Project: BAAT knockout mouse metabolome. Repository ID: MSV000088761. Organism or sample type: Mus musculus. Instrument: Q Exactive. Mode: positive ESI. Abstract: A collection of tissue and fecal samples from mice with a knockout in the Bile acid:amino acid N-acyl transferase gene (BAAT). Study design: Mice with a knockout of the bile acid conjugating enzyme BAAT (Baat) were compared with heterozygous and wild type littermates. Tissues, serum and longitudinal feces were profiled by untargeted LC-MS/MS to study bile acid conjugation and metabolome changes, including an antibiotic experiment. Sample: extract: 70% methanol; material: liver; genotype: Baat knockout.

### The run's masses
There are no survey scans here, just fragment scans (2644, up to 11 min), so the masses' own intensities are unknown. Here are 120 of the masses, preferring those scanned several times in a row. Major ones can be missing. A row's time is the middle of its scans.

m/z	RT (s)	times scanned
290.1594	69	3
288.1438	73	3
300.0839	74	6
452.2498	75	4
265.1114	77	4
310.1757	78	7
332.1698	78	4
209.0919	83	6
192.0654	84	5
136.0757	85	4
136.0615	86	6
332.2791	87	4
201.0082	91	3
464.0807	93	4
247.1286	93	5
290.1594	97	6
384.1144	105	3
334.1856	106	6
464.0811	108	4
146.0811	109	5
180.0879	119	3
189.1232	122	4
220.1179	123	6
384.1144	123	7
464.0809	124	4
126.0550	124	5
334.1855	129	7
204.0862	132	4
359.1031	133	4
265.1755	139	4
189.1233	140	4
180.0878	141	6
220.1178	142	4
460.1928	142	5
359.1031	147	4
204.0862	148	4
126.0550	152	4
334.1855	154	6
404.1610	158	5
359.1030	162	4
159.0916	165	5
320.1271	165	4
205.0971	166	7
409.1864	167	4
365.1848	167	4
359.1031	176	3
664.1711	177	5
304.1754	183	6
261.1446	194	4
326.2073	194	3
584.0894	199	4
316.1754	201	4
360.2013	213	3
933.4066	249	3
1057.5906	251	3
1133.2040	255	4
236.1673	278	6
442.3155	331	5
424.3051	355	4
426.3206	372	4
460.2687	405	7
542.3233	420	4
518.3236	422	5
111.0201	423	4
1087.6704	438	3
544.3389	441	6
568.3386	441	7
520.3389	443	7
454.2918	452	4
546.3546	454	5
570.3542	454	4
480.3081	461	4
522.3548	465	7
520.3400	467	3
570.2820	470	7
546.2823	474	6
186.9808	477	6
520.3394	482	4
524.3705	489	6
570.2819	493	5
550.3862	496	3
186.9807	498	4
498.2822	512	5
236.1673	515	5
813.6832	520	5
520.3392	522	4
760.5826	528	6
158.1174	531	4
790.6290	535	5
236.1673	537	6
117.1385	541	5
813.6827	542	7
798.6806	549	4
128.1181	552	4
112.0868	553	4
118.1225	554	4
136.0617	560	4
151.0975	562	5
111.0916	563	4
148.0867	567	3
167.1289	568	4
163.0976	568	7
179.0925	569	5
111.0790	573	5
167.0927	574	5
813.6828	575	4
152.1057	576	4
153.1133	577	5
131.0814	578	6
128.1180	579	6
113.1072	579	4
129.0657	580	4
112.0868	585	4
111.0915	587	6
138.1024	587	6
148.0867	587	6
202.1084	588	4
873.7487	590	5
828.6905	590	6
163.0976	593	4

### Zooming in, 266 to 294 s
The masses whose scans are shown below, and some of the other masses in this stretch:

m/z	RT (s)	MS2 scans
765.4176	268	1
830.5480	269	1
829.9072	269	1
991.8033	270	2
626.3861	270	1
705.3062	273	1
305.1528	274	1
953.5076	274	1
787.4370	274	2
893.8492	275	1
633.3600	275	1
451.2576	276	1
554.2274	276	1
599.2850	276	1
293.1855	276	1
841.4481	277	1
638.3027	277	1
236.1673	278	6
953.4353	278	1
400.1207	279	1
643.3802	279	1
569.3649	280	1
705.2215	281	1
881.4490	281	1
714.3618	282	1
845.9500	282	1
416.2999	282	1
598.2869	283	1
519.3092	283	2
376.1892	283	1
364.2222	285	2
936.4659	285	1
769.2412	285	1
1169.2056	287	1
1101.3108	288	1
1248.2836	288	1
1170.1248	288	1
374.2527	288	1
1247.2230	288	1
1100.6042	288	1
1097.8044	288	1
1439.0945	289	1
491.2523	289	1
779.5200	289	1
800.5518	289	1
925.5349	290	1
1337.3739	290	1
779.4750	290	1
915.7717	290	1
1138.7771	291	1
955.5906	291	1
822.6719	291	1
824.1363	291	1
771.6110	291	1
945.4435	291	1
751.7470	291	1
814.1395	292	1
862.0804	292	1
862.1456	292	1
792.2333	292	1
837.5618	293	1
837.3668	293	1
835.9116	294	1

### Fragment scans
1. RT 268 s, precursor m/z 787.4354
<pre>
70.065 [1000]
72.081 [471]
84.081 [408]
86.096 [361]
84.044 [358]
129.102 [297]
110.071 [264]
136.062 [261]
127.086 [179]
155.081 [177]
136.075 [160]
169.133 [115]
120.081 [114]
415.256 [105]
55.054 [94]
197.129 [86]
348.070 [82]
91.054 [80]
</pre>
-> Ion C38H59N8O10+, likely [M+H]+ of C38H58N8O10; structure open. A better scan would help confirm this.
Annotated peaks: 55.054 = C4H7+; 70.065 = C4H8N+; 72.081 = C4H10N+; 84.044 = C4H6NO+; 84.081 = C5H10N+; 86.096 = C5H12N+; 91.054 = C7H7+; 110.071 = C5H8N3+; 120.081 = C8H10N+; 127.086 = C6H11N2O+; 129.102 = C6H13N2O+; 136.062 = C5H6N5+; 136.075 = C8H10NO+; 155.081 = C7H11N2O2+; 169.133 = C9H17N2O+; 197.129 = C10H17N2O2+; 348.070 = C16H14NO8+

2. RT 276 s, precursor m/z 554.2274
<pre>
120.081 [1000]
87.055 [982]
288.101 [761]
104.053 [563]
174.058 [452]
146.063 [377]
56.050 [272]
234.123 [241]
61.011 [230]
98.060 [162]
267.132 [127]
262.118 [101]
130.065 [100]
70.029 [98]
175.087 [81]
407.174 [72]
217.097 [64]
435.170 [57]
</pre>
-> Ion C24H36N5O8S+, likely [M+H]+ of C24H35N5O8S; structure open.
Annotated peaks: 56.050 = C3H6N+; 61.011 = C2H5S+; 70.029 = C3H4NO+; 87.055 = C3H7N2O+; 98.060 = C5H8NO+; 104.053 = C4H10NS+; 120.081 = C8H10N+; 130.065 = C9H8N+; 146.063 = C6H12NOS+; 174.058 = C7H12NO2S+; 175.087 = C10H11N2O+; 217.097 = C12H13N2O2+; 234.123 = C12H16N3O2+; 262.118 = C13H16N3O3+; 267.132 = C11H17N5O3+•

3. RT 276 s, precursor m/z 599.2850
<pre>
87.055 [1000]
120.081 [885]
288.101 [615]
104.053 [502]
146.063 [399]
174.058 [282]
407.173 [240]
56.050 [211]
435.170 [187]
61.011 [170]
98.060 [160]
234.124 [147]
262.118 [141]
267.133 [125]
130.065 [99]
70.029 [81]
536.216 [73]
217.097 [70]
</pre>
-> Ion C26H43N6O8S+, likely [M+NH4]+ of C26H39N5O8S; structure open.
Annotated peaks: 56.050 = C3H6N+; 61.011 = C2H5S+; 70.029 = C3H4NO+; 87.055 = C3H7N2O+; 98.060 = C5H8NO+; 104.053 = C4H10NS+; 120.081 = C8H10N+; 130.065 = C9H8N+; 146.063 = C6H12NOS+; 174.058 = C7H12NO2S+; 217.097 = C12H13N2O2+; 234.124 = C12H16N3O2+; 262.118 = C13H16N3O3+; 267.133 = C13H19N2O4+; 435.170 = C20H27N4O5S+; 536.216 = C24H34N5O7S+

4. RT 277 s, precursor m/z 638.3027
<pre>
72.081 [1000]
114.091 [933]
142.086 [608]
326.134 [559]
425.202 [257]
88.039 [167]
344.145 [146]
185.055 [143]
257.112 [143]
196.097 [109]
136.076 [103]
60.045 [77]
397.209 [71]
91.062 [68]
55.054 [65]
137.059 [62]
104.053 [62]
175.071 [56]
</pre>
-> Ion C29H44N5O11+, likely [M+H]+ of C29H43N5O11; structure open.
Chance of each structure for C29H43N5O11 [M+H]+: 22% COC(=O)C(Cc1ccc(O)cc1)NC(=O)C(NC(=O)C(CO)NC(=O)C(CC(=O)O)NC(=O)C(NC(C)=O)C(C)C)C(C)C (in silico); 78% none of these
Annotated peaks: 55.054 = C4H7+; 60.045 = C2H6NO+; 72.081 = C4H10N+; 88.039 = C3H6NO2+; 114.091 = C6H12NO+; 136.076 = C8H10NO+; 137.059 = C8H9O2+; 142.086 = C7H12NO2+; 175.071 = C6H11N2O4+; 185.055 = C7H9N2O4+; 196.097 = C10H14NO3+; 257.112 = C9H15N5O4+•; 326.134 = C14H20N3O6+; 344.145 = C14H22N3O7+; 397.209 = C18H29N4O6+

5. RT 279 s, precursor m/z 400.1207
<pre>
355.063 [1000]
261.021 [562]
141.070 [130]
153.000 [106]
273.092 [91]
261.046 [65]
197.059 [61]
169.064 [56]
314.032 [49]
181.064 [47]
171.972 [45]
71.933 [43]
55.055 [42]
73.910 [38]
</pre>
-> Best ion formula, uncertain: C21H22NO5S+.
Annotated peaks: 55.055 = C4H7+; 141.070 = C11H9+; 153.000 = C7H5O2S+; 169.064 = C12H9O+; 181.064 = C13H9O+; 197.059 = C13H9O2+; 261.021 = C13H9O4S+; 273.092 = C19H13O2+; 355.063 = C19H15O5S+ loss of C2H7N

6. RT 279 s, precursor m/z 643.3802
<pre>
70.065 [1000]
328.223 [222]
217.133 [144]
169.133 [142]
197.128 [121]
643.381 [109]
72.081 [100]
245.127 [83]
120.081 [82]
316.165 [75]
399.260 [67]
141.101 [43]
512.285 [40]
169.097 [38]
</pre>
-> Ion C33H51N6O7+, likely [M+H]+ of C33H50N6O7; structure open. Class: Polypeptides.
Annotated peaks: 70.065 = C4H8N+; 72.081 = C4H10N+; 120.081 = C8H10N+; 141.101 = C7H13N2O+; 169.133 = C9H17N2O+; 197.128 = C10H17N2O2+; 217.133 = C13H17N2O+; 316.165 = C17H22N3O3+; 328.223 = C16H30N3O4+; 399.260 = C19H35N4O5+; 512.285 = C27H38N5O5+; 643.381 = C33H51N6O7+ precursor

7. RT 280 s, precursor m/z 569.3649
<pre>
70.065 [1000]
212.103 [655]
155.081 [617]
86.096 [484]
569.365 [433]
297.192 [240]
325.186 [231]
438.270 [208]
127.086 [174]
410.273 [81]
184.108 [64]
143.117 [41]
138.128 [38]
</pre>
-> Ion C27H49N6O7+, likely [M+H]+ of C27H48N6O7; structure open.
Annotated peaks: 70.065 = C4H8N+; 86.096 = C5H12N+; 127.086 = C6H11N2O+; 143.117 = C7H15N2O+; 155.081 = C7H11N2O2+; 184.108 = C8H14N3O2+; 212.103 = C9H14N3O3+; 325.186 = C15H25N4O4+; 438.270 = C21H36N5O5+; 569.365 = C27H49N6O7+ precursor

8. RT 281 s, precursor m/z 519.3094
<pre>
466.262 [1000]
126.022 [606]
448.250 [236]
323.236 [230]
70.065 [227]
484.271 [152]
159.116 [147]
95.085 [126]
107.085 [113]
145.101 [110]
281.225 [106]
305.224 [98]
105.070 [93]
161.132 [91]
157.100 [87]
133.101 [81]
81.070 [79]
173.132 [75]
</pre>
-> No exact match. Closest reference: a known compound, CC(CCC(=O)O)C1CCC2C3C(O)CC4CC(NCCS(=O)(=O)O)CCC4(C)C3CC(O)C12C ([M+NH4]+ 533.3255), shifted by -14.0157 (-CH2). (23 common, 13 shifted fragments) Ion C25H47N2O7S+, neutral C25H43NO7S. Treat the relationship as a lead only.
Annotated peaks: 81.070 = C6H9+; 95.085 = C7H11+; 105.070 = C8H9+; 107.085 = C8H11+; 126.022 = C2H8NO3S+; 133.101 = C10H13+; 145.101 = C11H13+; 157.100 = C12H13+; 159.116 = C12H15+; 161.132 = C12H17+; 173.132 = C13H17+; 305.224 = C15H33N2O2S+; 448.250 = C25H38NO4S+; 466.262 = C25H40NO5S+ loss of 2 H2O + NH3; 484.271 = C25H42NO6S+ loss of H2O + NH3

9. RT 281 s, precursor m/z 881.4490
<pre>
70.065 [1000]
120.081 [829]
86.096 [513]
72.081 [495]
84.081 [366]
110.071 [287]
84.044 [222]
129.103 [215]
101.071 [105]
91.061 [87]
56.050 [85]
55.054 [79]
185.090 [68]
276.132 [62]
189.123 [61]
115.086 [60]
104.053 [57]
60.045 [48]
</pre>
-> By mass alone: 129.103 C6H13N2O+, 120.081 C8H10N+, 115.086 C5H11N2O+, 110.071 C5H8N3+, 101.071 C4H9N2O+, 86.096 C5H12N+, 84.081 C5H10N+, 84.044 C4H6NO+, 72.081 C4H10N+, 70.065 C4H8N+, 56.050 C3H6N+, 55.054 C4H7+.

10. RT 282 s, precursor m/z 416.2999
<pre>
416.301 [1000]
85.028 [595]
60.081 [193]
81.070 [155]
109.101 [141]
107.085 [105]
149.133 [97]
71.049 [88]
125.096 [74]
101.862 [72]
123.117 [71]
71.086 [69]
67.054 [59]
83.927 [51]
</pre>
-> [M+H]+ of CAR 15:1;O2, C22H41NO6 (rule-based lipid annotation).
Annotated peaks: 60.081 = C3H10N+; 67.054 = C5H7+; 71.049 = C4H7O+; 71.086 = C5H11+; 81.070 = C6H9+; 85.028 = C4H5O2+; 107.085 = C8H11+; 109.101 = C8H13+; 123.117 = C9H15+; 125.096 = C8H13O+; 149.133 = C11H17+; 416.301 = C22H42NO6+ precursor

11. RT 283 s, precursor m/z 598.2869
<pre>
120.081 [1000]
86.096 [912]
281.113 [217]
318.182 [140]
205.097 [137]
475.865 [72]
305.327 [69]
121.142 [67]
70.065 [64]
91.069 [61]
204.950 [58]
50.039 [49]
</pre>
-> Ion C30H40N5O8+, likely [M+H]+ of C30H39N5O8; structure open.
Chance of each structure for C30H39N5O8 [M+H]+: 17% CC(C)CC(NC(=O)CNC(=O)C(N)Cc1ccccc1)C(=O)NC(Cc1ccccc1)C(=O)NC(CC(=O)O)C(=O)O (in silico); 83% none of these
Annotated peaks: 70.065 = C4H8N+; 86.096 = C5H12N+; 120.081 = C8H10N+; 205.097 = C11H13N2O2+; 281.113 = C13H17N2O5+

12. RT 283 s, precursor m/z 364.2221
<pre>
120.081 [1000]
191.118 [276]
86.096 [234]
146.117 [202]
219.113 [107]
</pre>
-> Ion C19H30N3O4+, likely [M+H]+ of C19H29N3O4; structure open.
Chance of each structure for C19H29N3O4 [M+H]+: 14% COC(=O)C(CC(C)C)NC(=O)C(Cc1ccccc1)NC(=O)C(C)N (in silico); 86% none of these
Annotated peaks: 86.096 = C5H12N+; 120.081 = C8H10N+; 146.117 = C7H16NO2+; 191.118 = C11H15N2O+; 219.113 = C12H15N2O2+

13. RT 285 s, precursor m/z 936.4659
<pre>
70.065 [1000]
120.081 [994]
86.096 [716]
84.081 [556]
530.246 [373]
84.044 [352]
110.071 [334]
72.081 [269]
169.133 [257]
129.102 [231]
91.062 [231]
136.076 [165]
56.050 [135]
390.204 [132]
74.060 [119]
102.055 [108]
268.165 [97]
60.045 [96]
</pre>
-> By mass alone: 169.133 C9H17N2O+, 136.076 C8H10NO+, 129.102 C6H13N2O+, 120.081 C8H10N+, 110.071 C5H8N3+, 102.055 C4H8NO2+, 86.096 C5H12N+, 84.081 C5H10N+, 84.044 C4H6NO+, 74.060 C3H8NO+, 72.081 C4H10N+, 70.065 C4H8N+, 60.045 C2H6NO+, 56.050 C3H6N+.

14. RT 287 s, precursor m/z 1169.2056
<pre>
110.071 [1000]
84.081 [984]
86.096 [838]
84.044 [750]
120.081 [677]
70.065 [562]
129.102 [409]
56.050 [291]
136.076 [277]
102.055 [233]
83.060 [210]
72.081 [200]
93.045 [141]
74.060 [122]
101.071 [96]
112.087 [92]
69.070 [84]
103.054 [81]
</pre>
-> By mass alone: 136.076 C8H10NO+, 129.102 C6H13N2O+, 120.081 C8H10N+, 112.087 C5H10N3+, 110.071 C5H8N3+, 103.054 C8H7+, 102.055 C4H8NO2+, 101.071 C4H9N2O+, 93.045 C5H5N2+, 86.096 C5H12N+, 84.081 C5H10N+, 84.044 C4H6NO+, 83.060 C4H7N2+, 74.060 C3H8NO+, 72.081 C4H10N+, 70.065 C4H8N+, 69.070 C5H9+, 56.050 C3H6N+.

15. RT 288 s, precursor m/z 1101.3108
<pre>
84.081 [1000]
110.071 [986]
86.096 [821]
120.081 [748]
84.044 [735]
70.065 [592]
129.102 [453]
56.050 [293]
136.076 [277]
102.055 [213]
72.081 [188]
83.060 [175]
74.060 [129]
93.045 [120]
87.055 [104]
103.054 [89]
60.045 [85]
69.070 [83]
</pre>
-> By mass alone: 136.076 C8H10NO+, 129.102 C6H13N2O+, 120.081 C8H10N+, 110.071 C5H8N3+, 103.054 C8H7+, 102.055 C4H8NO2+, 93.045 C5H5N2+, 87.055 C3H7N2O+, 86.096 C5H12N+, 84.081 C5H10N+, 84.044 C4H6NO+, 83.060 C4H7N2+, 74.060 C3H8NO+, 72.081 C4H10N+, 70.065 C4H8N+, 69.070 C5H9+, 60.045 C2H6NO+, 56.050 C3H6N+.

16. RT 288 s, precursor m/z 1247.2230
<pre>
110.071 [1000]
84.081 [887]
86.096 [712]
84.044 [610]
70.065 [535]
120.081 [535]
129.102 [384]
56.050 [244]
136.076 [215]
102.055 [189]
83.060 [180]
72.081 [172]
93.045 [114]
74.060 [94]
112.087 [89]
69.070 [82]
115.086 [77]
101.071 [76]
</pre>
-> By mass alone: 136.076 C8H10NO+, 129.102 C6H13N2O+, 120.081 C8H10N+, 115.086 C5H11N2O+, 112.087 C5H10N3+, 110.071 C5H8N3+, 102.055 C4H8NO2+, 101.071 C4H9N2O+, 93.045 C5H5N2+, 86.096 C5H12N+, 84.081 C5H10N+, 84.044 C4H6NO+, 83.060 C4H7N2+, 74.060 C3H8NO+, 72.081 C4H10N+, 70.065 C4H8N+, 69.070 C5H9+, 56.050 C3H6N+.

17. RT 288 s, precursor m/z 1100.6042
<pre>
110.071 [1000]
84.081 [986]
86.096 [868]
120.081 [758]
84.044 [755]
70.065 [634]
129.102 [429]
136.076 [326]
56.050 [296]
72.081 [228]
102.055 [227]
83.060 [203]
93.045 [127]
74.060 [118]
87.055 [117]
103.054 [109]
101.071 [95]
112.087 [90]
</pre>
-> By mass alone: 136.076 C8H10NO+, 129.102 C6H13N2O+, 120.081 C8H10N+, 112.087 C5H10N3+, 110.071 C5H8N3+, 103.054 C8H7+, 102.055 C4H8NO2+, 101.071 C4H9N2O+, 93.045 C5H5N2+, 87.055 C3H7N2O+, 86.096 C5H12N+, 84.081 C5H10N+, 84.044 C4H6NO+, 83.060 C4H7N2+, 74.060 C3H8NO+, 72.081 C4H10N+, 70.065 C4H8N+, 56.050 C3H6N+.

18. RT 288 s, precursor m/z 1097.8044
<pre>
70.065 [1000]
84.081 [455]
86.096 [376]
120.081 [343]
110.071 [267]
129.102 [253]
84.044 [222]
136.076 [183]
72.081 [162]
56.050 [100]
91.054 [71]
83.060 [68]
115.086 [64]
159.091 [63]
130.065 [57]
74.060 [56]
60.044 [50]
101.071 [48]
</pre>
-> By mass alone: 159.091 C10H11N2+, 136.076 C8H10NO+, 130.065 C9H8N+, 129.102 C6H13N2O+, 120.081 C8H10N+, 115.086 C5H11N2O+, 110.071 C5H8N3+, 91.054 C7H7+, 86.096 C5H12N+, 84.081 C5H10N+, 84.044 C4H6NO+, 83.060 C4H7N2+, 74.060 C3H8NO+, 72.081 C4H10N+, 70.065 C4H8N+, 60.044 C2H6NO+, 56.050 C3H6N+.

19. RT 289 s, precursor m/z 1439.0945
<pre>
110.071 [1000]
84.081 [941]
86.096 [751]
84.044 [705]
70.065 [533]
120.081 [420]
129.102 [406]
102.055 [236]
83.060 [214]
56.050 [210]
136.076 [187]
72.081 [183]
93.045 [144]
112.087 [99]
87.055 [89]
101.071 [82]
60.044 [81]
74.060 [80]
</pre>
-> By mass alone: 136.076 C8H10NO+, 129.102 C6H13N2O+, 120.081 C8H10N+, 112.087 C5H10N3+, 110.071 C5H8N3+, 102.055 C4H8NO2+, 101.071 C4H9N2O+, 93.045 C5H5N2+, 87.055 C3H7N2O+, 86.096 C5H12N+, 84.081 C5H10N+, 84.044 C4H6NO+, 83.060 C4H7N2+, 74.060 C3H8NO+, 72.081 C4H10N+, 70.065 C4H8N+, 60.044 C2H6NO+, 56.050 C3H6N+.

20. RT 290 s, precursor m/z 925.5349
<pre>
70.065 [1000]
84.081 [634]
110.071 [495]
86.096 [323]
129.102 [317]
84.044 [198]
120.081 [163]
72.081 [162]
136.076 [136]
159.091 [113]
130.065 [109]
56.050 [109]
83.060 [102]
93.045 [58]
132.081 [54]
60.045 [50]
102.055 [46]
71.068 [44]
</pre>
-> By mass alone: 159.091 C10H11N2+, 136.076 C8H10NO+, 132.081 C9H10N+, 130.065 C9H8N+, 129.102 C6H13N2O+, 120.081 C8H10N+, 110.071 C5H8N3+, 93.045 C5H5N2+, 86.096 C5H12N+, 84.081 C5H10N+, 84.044 C4H6NO+, 83.060 C4H7N2+, 72.081 C4H10N+, 70.065 C4H8N+, 60.045 C2H6NO+, 56.050 C3H6N+.

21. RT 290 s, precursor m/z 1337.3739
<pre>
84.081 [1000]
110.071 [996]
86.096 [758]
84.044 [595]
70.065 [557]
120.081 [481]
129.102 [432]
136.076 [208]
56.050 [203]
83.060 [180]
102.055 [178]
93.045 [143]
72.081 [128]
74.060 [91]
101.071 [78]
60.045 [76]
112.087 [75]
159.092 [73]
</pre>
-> By mass alone: 159.092 C10H11N2+, 136.076 C8H10NO+, 129.102 C6H13N2O+, 120.081 C8H10N+, 112.087 C5H10N3+, 110.071 C5H8N3+, 102.055 C4H8NO2+, 101.071 C4H9N2O+, 93.045 C5H5N2+, 86.096 C5H12N+, 84.081 C5H10N+, 84.044 C4H6NO+, 83.060 C4H7N2+, 74.060 C3H8NO+, 72.081 C4H10N+, 70.065 C4H8N+, 60.045 C2H6NO+, 56.050 C3H6N+.

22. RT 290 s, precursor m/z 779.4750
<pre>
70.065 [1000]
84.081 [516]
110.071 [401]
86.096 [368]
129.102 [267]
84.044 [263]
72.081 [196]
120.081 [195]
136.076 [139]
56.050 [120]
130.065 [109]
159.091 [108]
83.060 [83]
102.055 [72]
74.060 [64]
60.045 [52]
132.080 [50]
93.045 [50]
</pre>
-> By mass alone: 159.091 C10H11N2+, 136.076 C8H10NO+, 132.080 C9H10N+, 130.065 C9H8N+, 129.102 C6H13N2O+, 120.081 C8H10N+, 110.071 C5H8N3+, 102.055 C4H8NO2+, 93.045 C5H5N2+, 86.096 C5H12N+, 84.081 C5H10N+, 84.044 C4H6NO+, 83.060 C4H7N2+, 74.060 C3H8NO+, 72.081 C4H10N+, 70.065 C4H8N+, 60.045 C2H6NO+, 56.050 C3H6N+.

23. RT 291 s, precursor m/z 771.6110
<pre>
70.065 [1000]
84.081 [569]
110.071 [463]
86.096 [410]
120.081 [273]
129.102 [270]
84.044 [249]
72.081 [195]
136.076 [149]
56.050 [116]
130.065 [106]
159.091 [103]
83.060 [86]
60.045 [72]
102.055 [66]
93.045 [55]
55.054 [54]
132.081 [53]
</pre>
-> By mass alone: 159.091 C10H11N2+, 136.076 C8H10NO+, 132.081 C9H10N+, 130.065 C9H8N+, 129.102 C6H13N2O+, 120.081 C8H10N+, 110.071 C5H8N3+, 102.055 C4H8NO2+, 93.045 C5H5N2+, 86.096 C5H12N+, 84.081 C5H10N+, 84.044 C4H6NO+, 83.060 C4H7N2+, 72.081 C4H10N+, 70.065 C4H8N+, 60.045 C2H6NO+, 56.050 C3H6N+, 55.054 C4H7+.

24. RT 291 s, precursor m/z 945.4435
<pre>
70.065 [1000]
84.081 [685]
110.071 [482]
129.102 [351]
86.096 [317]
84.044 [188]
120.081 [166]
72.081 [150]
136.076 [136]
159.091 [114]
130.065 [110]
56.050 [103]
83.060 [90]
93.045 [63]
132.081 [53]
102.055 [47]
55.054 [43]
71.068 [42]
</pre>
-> By mass alone: 159.091 C10H11N2+, 136.076 C8H10NO+, 132.081 C9H10N+, 130.065 C9H8N+, 129.102 C6H13N2O+, 120.081 C8H10N+, 110.071 C5H8N3+, 93.045 C5H5N2+, 86.096 C5H12N+, 84.081 C5H10N+, 84.044 C4H6NO+, 83.060 C4H7N2+, 72.081 C4H10N+, 70.065 C4H8N+, 56.050 C3H6N+.

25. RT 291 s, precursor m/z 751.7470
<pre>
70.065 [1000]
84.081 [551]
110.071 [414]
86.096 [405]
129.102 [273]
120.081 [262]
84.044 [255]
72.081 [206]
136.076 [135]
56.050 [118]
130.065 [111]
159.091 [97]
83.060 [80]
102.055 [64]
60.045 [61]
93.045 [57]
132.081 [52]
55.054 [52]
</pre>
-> By mass alone: 159.091 C10H11N2+, 136.076 C8H10NO+, 132.081 C9H10N+, 130.065 C9H8N+, 129.102 C6H13N2O+, 120.081 C8H10N+, 110.071 C5H8N3+, 102.055 C4H8NO2+, 93.045 C5H5N2+, 86.096 C5H12N+, 84.081 C5H10N+, 84.044 C4H6NO+, 83.060 C4H7N2+, 72.081 C4H10N+, 70.065 C4H8N+, 60.045 C2H6NO+, 56.050 C3H6N+, 55.054 C4H7+.

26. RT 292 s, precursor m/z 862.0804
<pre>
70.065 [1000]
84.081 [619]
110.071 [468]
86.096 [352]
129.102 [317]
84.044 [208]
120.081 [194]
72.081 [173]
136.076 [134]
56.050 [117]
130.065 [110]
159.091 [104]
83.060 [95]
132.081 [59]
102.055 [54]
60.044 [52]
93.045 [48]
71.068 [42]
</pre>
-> By mass alone: 159.091 C10H11N2+, 136.076 C8H10NO+, 132.081 C9H10N+, 130.065 C9H8N+, 129.102 C6H13N2O+, 120.081 C8H10N+, 110.071 C5H8N3+, 102.055 C4H8NO2+, 86.096 C5H12N+, 84.081 C5H10N+, 84.044 C4H6NO+, 83.060 C4H7N2+, 72.081 C4H10N+, 70.065 C4H8N+, 60.044 C2H6NO+, 56.050 C3H6N+.

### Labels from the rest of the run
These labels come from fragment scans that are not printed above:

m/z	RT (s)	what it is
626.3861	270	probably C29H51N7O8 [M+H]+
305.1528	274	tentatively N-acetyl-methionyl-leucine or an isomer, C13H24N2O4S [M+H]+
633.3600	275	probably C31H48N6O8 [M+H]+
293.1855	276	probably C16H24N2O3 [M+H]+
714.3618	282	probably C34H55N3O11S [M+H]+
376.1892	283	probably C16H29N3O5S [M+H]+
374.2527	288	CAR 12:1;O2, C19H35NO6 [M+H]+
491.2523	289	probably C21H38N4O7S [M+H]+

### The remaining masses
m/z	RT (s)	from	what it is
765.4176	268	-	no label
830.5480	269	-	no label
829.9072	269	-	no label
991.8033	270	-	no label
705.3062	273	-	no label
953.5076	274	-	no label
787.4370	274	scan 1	probably C38H58N8O10 [M+H]+
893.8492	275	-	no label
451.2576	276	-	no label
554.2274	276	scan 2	probably C24H35N5O8S [M+H]+
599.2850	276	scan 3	probably C26H39N5O8S [M+NH4]+
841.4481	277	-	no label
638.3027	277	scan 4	probably C29H43N5O11 [M+H]+
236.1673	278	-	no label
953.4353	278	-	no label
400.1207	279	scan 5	tentatively C21H22NO5S+
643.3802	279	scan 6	probably C33H50N6O7 [M+H]+
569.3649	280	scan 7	probably C27H48N6O7 [M+H]+
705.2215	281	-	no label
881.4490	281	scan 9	no label
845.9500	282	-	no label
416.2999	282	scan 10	CAR 15:1;O2, C22H41NO6 [M+H]+
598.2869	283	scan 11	probably C30H39N5O8 [M+H]+
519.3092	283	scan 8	probably C25H43NO7S [M+NH4]+
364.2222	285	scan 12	probably C19H29N3O4 [M+H]+
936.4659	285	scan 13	no label
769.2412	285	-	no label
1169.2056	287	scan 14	no label
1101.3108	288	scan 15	no label
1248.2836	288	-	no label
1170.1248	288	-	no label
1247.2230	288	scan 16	no label
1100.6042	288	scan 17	no label
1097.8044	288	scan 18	no label
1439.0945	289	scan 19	no label
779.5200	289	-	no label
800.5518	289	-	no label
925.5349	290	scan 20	no label
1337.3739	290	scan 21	no label
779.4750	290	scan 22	no label
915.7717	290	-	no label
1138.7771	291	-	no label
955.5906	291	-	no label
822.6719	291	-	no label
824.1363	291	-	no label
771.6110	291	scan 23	no label
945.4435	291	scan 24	no label
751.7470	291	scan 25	no label
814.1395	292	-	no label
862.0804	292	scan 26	no label
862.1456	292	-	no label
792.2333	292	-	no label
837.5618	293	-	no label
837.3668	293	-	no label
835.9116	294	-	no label